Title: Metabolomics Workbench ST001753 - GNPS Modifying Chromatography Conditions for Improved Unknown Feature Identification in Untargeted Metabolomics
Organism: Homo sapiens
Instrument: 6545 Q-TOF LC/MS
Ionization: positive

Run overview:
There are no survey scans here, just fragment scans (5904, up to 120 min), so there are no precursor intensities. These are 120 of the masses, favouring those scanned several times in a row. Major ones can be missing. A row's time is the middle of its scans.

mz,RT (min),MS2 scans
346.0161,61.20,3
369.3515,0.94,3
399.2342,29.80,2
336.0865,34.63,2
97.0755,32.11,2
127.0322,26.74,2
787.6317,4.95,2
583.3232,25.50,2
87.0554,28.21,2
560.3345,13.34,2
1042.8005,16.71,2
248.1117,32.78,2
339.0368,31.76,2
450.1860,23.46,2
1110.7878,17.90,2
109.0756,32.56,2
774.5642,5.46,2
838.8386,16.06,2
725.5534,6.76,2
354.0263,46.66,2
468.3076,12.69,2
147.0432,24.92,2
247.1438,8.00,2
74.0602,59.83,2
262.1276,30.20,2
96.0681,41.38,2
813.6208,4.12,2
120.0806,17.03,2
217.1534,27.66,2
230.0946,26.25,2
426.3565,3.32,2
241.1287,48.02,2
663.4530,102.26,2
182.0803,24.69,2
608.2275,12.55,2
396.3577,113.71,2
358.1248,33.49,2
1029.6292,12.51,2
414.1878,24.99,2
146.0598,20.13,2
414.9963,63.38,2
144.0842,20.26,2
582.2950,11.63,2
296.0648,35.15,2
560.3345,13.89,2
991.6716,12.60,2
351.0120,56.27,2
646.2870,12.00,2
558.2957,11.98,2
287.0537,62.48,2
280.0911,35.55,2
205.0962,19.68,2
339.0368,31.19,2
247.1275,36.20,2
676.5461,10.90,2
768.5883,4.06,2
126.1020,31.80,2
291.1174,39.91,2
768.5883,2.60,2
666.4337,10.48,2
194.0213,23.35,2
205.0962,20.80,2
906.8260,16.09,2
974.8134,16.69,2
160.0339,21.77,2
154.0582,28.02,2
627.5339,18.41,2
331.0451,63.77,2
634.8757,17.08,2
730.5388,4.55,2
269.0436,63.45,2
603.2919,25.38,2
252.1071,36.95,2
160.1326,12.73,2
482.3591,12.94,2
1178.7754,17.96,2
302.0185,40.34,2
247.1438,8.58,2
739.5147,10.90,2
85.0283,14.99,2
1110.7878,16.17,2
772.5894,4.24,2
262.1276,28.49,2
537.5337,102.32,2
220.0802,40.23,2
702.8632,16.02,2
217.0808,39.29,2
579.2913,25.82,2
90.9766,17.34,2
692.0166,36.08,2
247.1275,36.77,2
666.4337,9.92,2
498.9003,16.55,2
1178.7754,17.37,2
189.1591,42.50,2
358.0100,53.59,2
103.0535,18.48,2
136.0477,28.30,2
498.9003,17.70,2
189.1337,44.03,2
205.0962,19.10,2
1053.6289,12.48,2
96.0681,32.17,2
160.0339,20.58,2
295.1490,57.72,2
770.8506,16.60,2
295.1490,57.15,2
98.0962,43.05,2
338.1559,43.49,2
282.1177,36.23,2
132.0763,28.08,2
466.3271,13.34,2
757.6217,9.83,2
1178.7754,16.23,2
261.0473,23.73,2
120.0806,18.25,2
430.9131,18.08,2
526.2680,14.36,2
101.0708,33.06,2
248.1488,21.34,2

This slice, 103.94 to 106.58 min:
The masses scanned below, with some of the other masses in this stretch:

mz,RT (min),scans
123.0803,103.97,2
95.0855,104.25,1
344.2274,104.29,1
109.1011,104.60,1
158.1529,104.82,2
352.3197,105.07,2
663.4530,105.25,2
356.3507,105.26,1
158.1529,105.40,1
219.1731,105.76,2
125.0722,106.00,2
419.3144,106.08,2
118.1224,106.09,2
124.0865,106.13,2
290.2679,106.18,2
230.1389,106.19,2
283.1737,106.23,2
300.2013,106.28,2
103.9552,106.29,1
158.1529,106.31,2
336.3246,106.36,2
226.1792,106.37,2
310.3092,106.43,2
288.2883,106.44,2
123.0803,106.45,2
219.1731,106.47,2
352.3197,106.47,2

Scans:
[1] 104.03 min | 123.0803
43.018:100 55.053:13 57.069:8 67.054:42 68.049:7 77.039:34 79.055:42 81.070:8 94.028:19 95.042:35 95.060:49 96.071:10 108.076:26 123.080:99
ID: Ion C8H11O+, likely [M+H]+ of C8H10O; structure open. Confidence 0.90.
Peak assignments: 43.018 C2H3O+ (C6H8 lost); 55.053 C4H7+ (C4H4O lost); 57.069 C4H9+ (C4H2O lost); 67.054 C5H7+ (C3H4O lost); 77.039 C6H5+ (C2H6O lost); 79.055 C6H7+ (C2H4O lost); 81.070 C6H9+ (C2H2O lost); 123.080 C8H11O+ precursor

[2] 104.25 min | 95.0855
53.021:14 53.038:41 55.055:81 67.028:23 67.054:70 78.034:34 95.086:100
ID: Composition C7H11+; not identified further. Confidence 0.92.
Peak assignments: 53.038 C4H5+ (C3H6 lost); 55.055 C4H7+ (C3H4 lost); 67.054 C5H7+ (C2H4 lost); 95.086 C7H11+ precursor

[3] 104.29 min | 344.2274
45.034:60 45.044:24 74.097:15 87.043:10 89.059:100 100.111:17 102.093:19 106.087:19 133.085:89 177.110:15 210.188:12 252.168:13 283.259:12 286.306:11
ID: [M+NH4]+ of C14H30O8: heptaethylene glycol, OCCOCCOCCOCCOCCOCCOCCO. Confidence 0.93. Likely class: Organooxygen compounds.
Structure candidates for C14H30O8 [M+NH4]+, most likely first: heptaethylene glycol, OCCOCCOCCOCCOCCOCCOCCO: 0.93; something else: 0.07
Peak assignments: 45.034 C2H5O+; 87.043 C4H7O2+; 89.059 C4H9O2+ (*CCOCCO); 133.085 C6H13O3+ (*CCOCCOCCO)

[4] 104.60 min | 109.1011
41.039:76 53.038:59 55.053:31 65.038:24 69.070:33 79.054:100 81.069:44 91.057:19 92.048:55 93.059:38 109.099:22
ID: Composition C8H13+; not identified further. May be an in-source fragment. Confidence 0.95.
Peak assignments: 41.039 C3H5+ (C5H8 lost); 53.038 C4H5+ (C4H8 lost); 55.053 C4H7+ (C4H6 lost); 65.038 C5H5+ (C3H8 lost); 69.070 C5H9+ (C3H4 lost); 79.054 C6H7+ (C2H6 lost); 81.069 C6H9+ (C2H4 lost)

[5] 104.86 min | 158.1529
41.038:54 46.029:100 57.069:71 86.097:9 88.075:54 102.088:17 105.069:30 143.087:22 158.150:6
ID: Ion C9H20NO+, likely [M+H]+ of C9H19NO; structure open. Confidence 0.95.
Peak assignments: 41.038 C3H5+; 46.029 CH4NO+; 57.069 C4H9+; 86.097 C5H12N+ (C4H8O lost); 88.075 C4H10NO+ (C5H10 lost)

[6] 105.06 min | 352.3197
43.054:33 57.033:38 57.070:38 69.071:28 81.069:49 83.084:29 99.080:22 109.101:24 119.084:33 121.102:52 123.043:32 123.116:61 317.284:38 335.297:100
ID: Composition C22H42NO2+; not identified further. Confidence 1.00.
Peak assignments: 43.054 C3H7+; 57.033 C3H5O+; 57.070 C4H9+; 69.071 C5H9+; 81.069 C6H9+; 99.080 C6H11O+; 109.101 C8H13+; 119.084 C9H11+; 121.102 C9H13+; 123.116 C9H15+; 317.284 C22H37O+ (H2O + NH3 lost); 335.297 C22H39O2+ (NH3 lost)

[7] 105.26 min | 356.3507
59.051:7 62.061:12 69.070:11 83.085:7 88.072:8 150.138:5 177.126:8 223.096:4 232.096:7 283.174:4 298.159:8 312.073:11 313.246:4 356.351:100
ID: Fragments are those of a N-acylethanolamine. Mass fits NAE 20:0, C22H45NO2, as [M+H]+. Branching and the place of the chain on the backbone are not determined.
Peak assignments: 62.061 C2H8NO+; 69.070 C5H9+; 83.085 C6H11+; 356.351 C22H46NO2+ precursor

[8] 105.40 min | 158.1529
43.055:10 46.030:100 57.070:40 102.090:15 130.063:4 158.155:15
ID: Ion C9H20NO+, likely [M+H]+ of C9H19NO; structure open. Confidence 0.96. Likely class: Carboxylic acids and derivatives.
Peak assignments: 43.055 C3H7+; 46.030 CH4NO+; 57.070 C4H9+; 158.155 C9H20NO+ precursor

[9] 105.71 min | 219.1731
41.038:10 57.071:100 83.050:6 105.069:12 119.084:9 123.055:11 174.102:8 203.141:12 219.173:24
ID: Composition C15H23O+; not identified further. Confidence 1.00.
Structure candidates for C15H22O [M+H]+, most likely first: C=C1C=C(C(C)(C)C)C(=O)C(C(C)(C)C)=C1: 0.17; 3,5-Di-tert-butylbenzaldehyde, CC(C)(C)c1cc(C=O)cc(C(C)(C)C)c1: 0.05; something else: 0.78
Peak assignments: 41.038 C3H5+; 57.071 C4H9+; 83.050 C5H7O+; 105.069 C8H9+; 119.084 C9H11+; 219.173 C15H23O+ precursor

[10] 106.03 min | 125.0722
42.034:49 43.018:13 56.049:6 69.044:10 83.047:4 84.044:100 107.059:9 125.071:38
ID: By mass alone: 43.018 C2H3O+, 42.034 C2H4N+.

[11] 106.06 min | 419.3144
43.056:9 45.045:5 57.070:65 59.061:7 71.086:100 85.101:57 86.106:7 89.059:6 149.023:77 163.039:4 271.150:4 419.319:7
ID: [M+H]+, C26H42O4, CC(CCOC(=O)c1ccccc1C(=O)OCCC(C)CC(C)(C)C)CC(C)(C)C, Bis(3,5,5-trimethylhexyl) phthalate [level 2] Isomers are not excluded.
Peak assignments: 57.070 C4H9+; 71.086 C5H11+; 85.101 C6H13+; 149.023 C8H5O3+; 419.319 C26H43O4+ precursor

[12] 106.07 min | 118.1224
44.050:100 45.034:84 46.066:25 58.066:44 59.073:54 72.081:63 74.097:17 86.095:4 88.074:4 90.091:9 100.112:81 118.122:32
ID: Neutral formula C6H15NO ([M+H]+); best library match N,N-Diethylethanolamine, SMILES C(O)CN(CC)CC. (Organonitrogen compounds).
Peak assignments: 44.050 C2H6N+ (C4H10O lost); 45.034 C2H5O+ (C4H11N lost); 46.066 C2H8N+ (C4H8O lost); 58.066 C3H8N+ (C3H8O lost); 72.081 C4H10N+ (C2H6O lost); 74.097 C4H12N+ (C2H4O lost); 100.112 C6H14N+ (H2O lost); 118.122 C6H16NO+ precursor

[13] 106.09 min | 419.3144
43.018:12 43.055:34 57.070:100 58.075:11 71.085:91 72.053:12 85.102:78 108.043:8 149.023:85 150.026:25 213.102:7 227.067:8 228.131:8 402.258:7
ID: Level 3: C26H42O4 | [M+H]+ | Bis(3,5,5-trimethylhexyl) phthalate or isomer | CC(CCOC(=O)c1ccccc1C(=O)OCCC(C)CC(C)(C)C)CC(C)(C)C The spectrum does not separate it from Maxacalcitol (C=C1C(=CC=C2CCCC3(C)C2CCC3C(C)OCCC(C)(C)O)CC(O)CC1O).
Peak assignments: 43.055 C3H7+; 57.070 C4H9+; 71.085 C5H11+; 85.102 C6H13+; 149.023 C8H5O3+

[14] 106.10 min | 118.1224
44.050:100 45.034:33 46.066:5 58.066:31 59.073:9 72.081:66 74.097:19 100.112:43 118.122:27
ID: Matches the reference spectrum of N,N-Diethylethanolamine. Formula C6H15NO, ion [M+H]+, structure CCN(CC)CCO. Compound class: Organonitrogen compounds.
Peak assignments: 44.050 C2H6N+ (C4H10O lost); 45.034 C2H5O+ (C4H11N lost); 46.066 C2H8N+ (C4H8O lost); 58.066 C3H8N+ (C3H8O lost); 72.081 C4H10N+ (C2H6O lost); 74.097 C4H12N+ (C2H4O lost); 100.112 C6H14N+ (H2O lost); 118.122 C6H16NO+ precursor

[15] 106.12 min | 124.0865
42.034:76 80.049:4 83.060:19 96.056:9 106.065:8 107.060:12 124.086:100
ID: Composition C6H10N3+; not identified further. May be an in-source fragment. Confidence 1.00.
Peak assignments: 42.034 C2H4N+ (C4H6N2 lost); 80.049 C5H6N+ (CH4N2 lost); 83.060 C4H7N2+ (C2H3N lost); 96.056 C4H6N3+ (C2H4 lost); 107.060 C6H7N2+ (NH3 lost); 124.086 C6H10N3+ precursor

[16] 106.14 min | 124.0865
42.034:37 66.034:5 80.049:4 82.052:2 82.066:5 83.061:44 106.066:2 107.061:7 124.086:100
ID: Composition C6H10N3+; not identified further. May be an in-source fragment. Confidence 1.00.
Peak assignments: 42.034 C2H4N+ (C4H6N2 lost); 66.034 C4H4N+ (C2H6N2 lost); 80.049 C5H6N+ (CH4N2 lost); 82.066 C5H8N+ (CH2N2 lost); 83.061 C4H7N2+ (C2H3N lost); 107.061 C6H7N2+ (NH3 lost); 124.086 C6H10N3+ precursor

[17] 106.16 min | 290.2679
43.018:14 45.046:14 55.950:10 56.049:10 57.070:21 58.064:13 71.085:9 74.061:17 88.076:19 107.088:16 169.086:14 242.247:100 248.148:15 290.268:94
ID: Ion C16H36NO3+, likely [M+H]+ of C16H35NO3; structure open. Confidence 0.79.
Peak assignments: 43.018 C2H3O+; 56.049 C3H6N+; 57.070 C4H9+; 58.064 C3H8N+; 71.085 C5H11+; 88.076 C4H10NO+; 242.247 C15H32NO+ (CH4O2 lost); 290.268 C16H36NO3+ precursor

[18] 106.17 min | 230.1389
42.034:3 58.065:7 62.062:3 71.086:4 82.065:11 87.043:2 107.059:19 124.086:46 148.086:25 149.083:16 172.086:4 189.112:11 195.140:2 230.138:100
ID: Composition C12H16N5+; not identified further. Confidence 1.00. Likely class: Diazines.
Peak assignments: 42.034 C2H4N+; 58.065 C3H8N+; 71.086 C5H11+; 82.065 C5H8N+; 107.059 C6H7N2+; 124.086 C6H10N3+; 148.086 C8H10N3+ (C4H6N2 lost); 149.083 C7H9N4+ (C5H7N lost); 172.086 C10H10N3+ (C2H6N2 lost); 230.138 C12H16N5+ precursor

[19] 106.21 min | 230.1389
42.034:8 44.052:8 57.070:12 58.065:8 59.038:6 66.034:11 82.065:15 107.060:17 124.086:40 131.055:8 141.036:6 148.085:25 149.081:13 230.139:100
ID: Composition C12H16N5+; not identified further. Confidence 0.94. Likely class: Diazines.
Peak assignments: 42.034 C2H4N+; 57.070 C4H9+; 58.065 C3H8N+; 66.034 C4H4N+; 82.065 C5H8N+; 107.060 C6H7N2+; 124.086 C6H10N3+; 149.081 C7H9N4+ (C5H7N lost); 230.139 C12H16N5+ precursor

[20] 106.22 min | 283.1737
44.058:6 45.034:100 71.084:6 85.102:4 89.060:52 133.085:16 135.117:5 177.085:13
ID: Hexaethylene glycol, OCCOCCOCCOCCOCCOCCO or a close isomer (C12H26O7, [M+H]+). Confidence 0.94. Likely class: Organooxygen compounds.
Structure candidates for C12H26O7 [M+H]+, most likely first: Hexaethylene glycol, OCCOCCOCCOCCOCCOCCO: 0.48; something else: 0.52
Peak assignments: 45.034 C2H5O+; 71.084 C5H11+; 85.102 C6H13+; 89.060 C4H9O2+; 133.085 C6H13O3+; 135.117 C10H15+

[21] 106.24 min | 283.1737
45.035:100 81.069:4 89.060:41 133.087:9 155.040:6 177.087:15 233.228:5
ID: Hexaethylene glycol, OCCOCCOCCOCCOCCOCCO or a close isomer (C12H26O7, [M+H]+). Confidence 0.94. Likely class: Organooxygen compounds.
Structure candidates for C12H26O7 [M+H]+, most likely first: Hexaethylene glycol, OCCOCCOCCOCCOCCOCCO: 0.47; something else: 0.53
Peak assignments: 45.035 C2H5O+; 81.069 C6H9+; 89.060 C4H9O2+; 133.087 C6H13O3+

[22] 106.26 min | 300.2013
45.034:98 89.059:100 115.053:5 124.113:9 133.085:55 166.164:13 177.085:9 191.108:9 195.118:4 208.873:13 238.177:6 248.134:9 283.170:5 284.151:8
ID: [M+NH4]+ of C12H26O7, probably Hexaethylene glycol, OCCOCCOCCOCCOCCOCCO. Confidence 0.88.
Structure candidates for C12H26O7 [M+NH4]+, most likely first: Hexaethylene glycol, OCCOCCOCCOCCOCCOCCO: 0.88; something else: 0.12
Peak assignments: 45.034 C2H5O+; 89.059 C4H9O2+ (*CCOCCO); 115.053 C9H7+; 133.085 C6H13O3+ (*CCOCCOCCO)

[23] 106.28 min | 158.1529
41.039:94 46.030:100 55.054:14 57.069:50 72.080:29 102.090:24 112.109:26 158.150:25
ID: Ion C9H20NO+, likely [M+H]+ of C9H19NO; structure open. Confidence 0.96. Likely class: Carboxylic acids and derivatives.
Peak assignments: 41.039 C3H5+; 46.030 CH4NO+; 55.054 C4H7+; 57.069 C4H9+; 72.080 C4H10N+ (C5H10O lost); 102.090 C5H12NO+ (C4H8 lost)

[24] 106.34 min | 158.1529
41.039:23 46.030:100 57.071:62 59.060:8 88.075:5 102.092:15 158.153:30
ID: Ion C9H20NO+, likely [M+H]+ of C9H19NO; structure open. Confidence 0.99.
Peak assignments: 41.039 C3H5+; 46.030 CH4NO+; 57.071 C4H9+; 88.075 C4H10NO+ (C5H10 lost); 102.092 C5H12NO+ (C4H8 lost); 158.153 C9H20NO+ precursor

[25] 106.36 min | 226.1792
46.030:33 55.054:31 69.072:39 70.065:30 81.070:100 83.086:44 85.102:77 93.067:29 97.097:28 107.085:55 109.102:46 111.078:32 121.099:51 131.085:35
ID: Composition C13H24NO2+; not identified further. Confidence 0.99.
Peak assignments: 46.030 CH4NO+; 55.054 C4H7+; 70.065 C4H8N+; 81.070 C6H9+; 83.086 C6H11+; 85.102 C6H13+; 107.085 C8H11+; 109.102 C8H13+; 131.085 C10H11+

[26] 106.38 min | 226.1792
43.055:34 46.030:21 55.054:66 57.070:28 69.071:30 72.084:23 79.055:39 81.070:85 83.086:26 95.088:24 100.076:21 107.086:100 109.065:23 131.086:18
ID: Composition C13H24NO2+; not identified further. Confidence 1.00.
Peak assignments: 43.055 C3H7+; 46.030 CH4NO+; 55.054 C4H7+; 57.070 C4H9+; 69.071 C5H9+; 79.055 C6H7+; 81.070 C6H9+; 83.086 C6H11+; 100.076 C5H10NO+; 107.086 C8H11+; 109.065 C7H9O+; 131.086 C10H11+

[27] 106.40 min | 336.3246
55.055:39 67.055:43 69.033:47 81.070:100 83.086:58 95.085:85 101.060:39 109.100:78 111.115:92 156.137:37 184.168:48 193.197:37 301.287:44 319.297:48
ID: Tentatively the lipid FA 22:2 amide (C22H41NO, [M+H]+). Confidence 0.56.
Peak assignments: 55.055 C4H7+; 67.055 C5H7+; 69.033 C4H5O+; 81.070 C6H9+; 83.086 C6H11+; 95.085 C7H11+; 109.100 C8H13+; 156.137 C9H18NO+; 301.287 C22H37+ (H2O + NH3 lost); 319.297 C22H39O+ (NH3 lost)

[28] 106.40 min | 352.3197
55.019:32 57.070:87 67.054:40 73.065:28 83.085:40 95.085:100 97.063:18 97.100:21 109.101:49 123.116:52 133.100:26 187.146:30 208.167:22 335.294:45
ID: Best ion formula, uncertain: C22H42NO2+. Confidence 0.80.
Peak assignments: 55.019 C3H3O+; 57.070 C4H9+; 67.054 C5H7+; 73.065 C4H9O+; 83.085 C6H11+; 95.085 C7H11+; 97.100 C7H13+; 109.101 C8H13+; 123.116 C9H15+; 133.100 C10H13+; 335.294 C22H39O2+ (NH3 lost)

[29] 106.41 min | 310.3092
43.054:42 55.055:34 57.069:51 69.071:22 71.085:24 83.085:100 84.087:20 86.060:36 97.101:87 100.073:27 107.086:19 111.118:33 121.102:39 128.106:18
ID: Tentatively the lipid FA 20:1 amide (C20H39NO, [M+H]+). Confidence 0.53.
Peak assignments: 43.054 C3H7+; 55.055 C4H7+; 57.069 C4H9+; 69.071 C5H9+; 71.085 C5H11+; 83.085 C6H11+; 86.060 C4H8NO+; 97.101 C7H13+; 107.086 C8H11+; 121.102 C9H13+; 128.106 C7H14NO+

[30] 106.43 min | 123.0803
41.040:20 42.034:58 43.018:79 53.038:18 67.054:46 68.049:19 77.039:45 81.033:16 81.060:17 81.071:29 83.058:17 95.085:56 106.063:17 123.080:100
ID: Ion C8H11O+, likely [M+H]+ of C8H10O; structure open. Confidence 0.78.
Peak assignments: 41.040 C3H5+ (C5H6O lost); 43.018 C2H3O+ (C6H8 lost); 53.038 C4H5+ (C4H6O lost); 67.054 C5H7+ (C3H4O lost); 77.039 C6H5+ (C2H6O lost); 81.033 C5H5O+ (C3H6 lost); 81.071 C6H9+ (C2H2O lost); 95.085 C7H11+ (CO lost); 123.080 C8H11O+ precursor

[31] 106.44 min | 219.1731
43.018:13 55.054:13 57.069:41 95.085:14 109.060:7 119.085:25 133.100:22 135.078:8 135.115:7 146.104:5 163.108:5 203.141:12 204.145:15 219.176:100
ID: Composition C15H23O+; not identified further. Confidence 0.90.
Peak assignments: 43.018 C2H3O+; 55.054 C4H7+; 57.069 C4H9+; 95.085 C7H11+; 119.085 C9H11+; 219.176 C15H23O+ precursor

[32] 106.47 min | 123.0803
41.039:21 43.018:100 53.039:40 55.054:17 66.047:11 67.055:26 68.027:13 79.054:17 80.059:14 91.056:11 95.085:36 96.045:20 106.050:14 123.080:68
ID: Composition C8H11O+; not identified further. Confidence 0.99.
Structure candidates for C8H10O [M+H]+, most likely first: 2,4-dimethylphenol, Cc1ccc(O)c(C)c1: 0.04; 5-Hepten-3-yn-2-one, 6-methyl- (9CI), CC(=O)C#CC=C(C)C: 0.04; 1-cyclohexa-1,4-dien-1-ylethanone, CC(=O)C1=CCC=CC1: 0.03; CCC#CC=CC(C)=O (in silico): 0.03; something else: 0.86
Peak assignments: 41.039 C3H5+ (C5H6O lost); 43.018 C2H3O+ (C6H8 lost); 53.039 C4H5+ (C4H6O lost); 55.054 C4H7+ (C4H4O lost); 67.055 C5H7+ (C3H4O lost); 79.054 C6H7+ (C2H4O lost); 95.085 C7H11+ (CO lost); 123.080 C8H11O+ precursor

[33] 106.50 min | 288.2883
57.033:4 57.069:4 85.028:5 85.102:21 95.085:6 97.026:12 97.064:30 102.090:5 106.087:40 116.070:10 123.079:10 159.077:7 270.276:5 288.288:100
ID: Composition C17H38NO2+; not identified further. Confidence 0.92.
Peak assignments: 57.033 C3H5O+; 57.069 C4H9+; 95.085 C7H11+; 97.064 C6H9O+; 102.090 C5H12NO+; 106.087 C4H12NO2+; 288.288 C17H38NO2+ precursor

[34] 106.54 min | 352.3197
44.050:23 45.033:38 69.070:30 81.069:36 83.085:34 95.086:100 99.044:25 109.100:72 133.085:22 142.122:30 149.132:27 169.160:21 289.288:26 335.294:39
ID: Composition C22H42NO2+; not identified further. Confidence 1.00.
Peak assignments: 45.033 C2H5O+; 69.070 C5H9+; 81.069 C6H9+; 83.085 C6H11+; 95.086 C7H11+; 99.044 C5H7O2+; 109.100 C8H13+; 149.132 C11H17+; 169.160 C11H21O+; 289.288 C21H37+ (CH5NO2 lost); 335.294 C22H39O2+ (NH3 lost)

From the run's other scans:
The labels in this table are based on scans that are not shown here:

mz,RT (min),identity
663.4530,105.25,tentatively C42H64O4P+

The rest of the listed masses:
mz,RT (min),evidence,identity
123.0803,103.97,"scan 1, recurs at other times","probably C8H10O [M+H]+ (perhaps background, or a peak's tail)"
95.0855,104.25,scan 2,C7H11+
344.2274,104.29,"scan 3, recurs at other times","heptaethylene glycol, C14H30O8 [M+NH4]+, usually a lab contaminant (perhaps background, or a peak's tail)"
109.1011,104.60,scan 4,C8H13+
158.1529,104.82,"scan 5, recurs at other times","probably C9H19NO [M+H]+ (perhaps background, or a peak's tail)"
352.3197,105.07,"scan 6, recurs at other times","C22H42NO2+ (perhaps background, or a peak's tail)"
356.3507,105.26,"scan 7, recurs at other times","NAE 20:0, C22H45NO2 [M+H]+ (perhaps background, or a peak's tail)"
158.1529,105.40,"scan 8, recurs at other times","probably C9H19NO [M+H]+ (perhaps background, or a peak's tail)"
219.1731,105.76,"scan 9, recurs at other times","C15H23O+ (perhaps background, or a peak's tail)"
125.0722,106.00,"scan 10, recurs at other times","not assigned (perhaps background, or a peak's tail)"
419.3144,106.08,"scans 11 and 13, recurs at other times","putatively Bis(3,5,5-trimethylhexyl) phthalate or an isomer, C26H42O4 [M+H]+, usually a lab contaminant (perhaps background, or a peak's tail)"
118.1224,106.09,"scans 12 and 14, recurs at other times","putatively N,N-Diethylethanolamine, C6H15NO [M+H]+, usually a lab contaminant (perhaps background, or a peak's tail)"
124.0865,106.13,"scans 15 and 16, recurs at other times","C6H10N3+ (perhaps background, or a peak's tail)"
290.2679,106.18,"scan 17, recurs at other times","probably C16H35NO3 [M+H]+ (perhaps background, or a peak's tail)"
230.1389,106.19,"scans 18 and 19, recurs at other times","C12H16N5+ (perhaps background, or a peak's tail)"
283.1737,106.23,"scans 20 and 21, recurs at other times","Hexaethylene glycol or an isomer, C12H26O7 [M+H]+, usually a lab contaminant (perhaps background, or a peak's tail)"
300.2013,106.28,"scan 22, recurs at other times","likely Hexaethylene glycol, C12H26O7 [M+NH4]+, usually a lab contaminant (perhaps background, or a peak's tail)"
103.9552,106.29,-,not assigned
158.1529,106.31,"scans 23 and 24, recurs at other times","probably C9H19NO [M+H]+ (perhaps background, or a peak's tail)"
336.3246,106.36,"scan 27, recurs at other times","tentatively FA 22:2 amide, C22H41NO [M+H]+, usually a lab contaminant (perhaps background, or a peak's tail)"
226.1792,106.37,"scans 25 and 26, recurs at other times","C13H24NO2+ (perhaps background, or a peak's tail)"
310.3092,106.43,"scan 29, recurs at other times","tentatively FA 20:1 amide, C20H39NO [M+H]+ (perhaps background, or a peak's tail)"
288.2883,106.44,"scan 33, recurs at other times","C17H38NO2+ (perhaps background, or a peak's tail)"
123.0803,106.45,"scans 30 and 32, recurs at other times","probably C8H10O [M+H]+ (perhaps background, or a peak's tail)"
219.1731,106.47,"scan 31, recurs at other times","C15H23O+ (perhaps background, or a peak's tail)"
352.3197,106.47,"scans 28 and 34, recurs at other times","tentatively C22H42NO2+ (perhaps background, or a peak's tail)"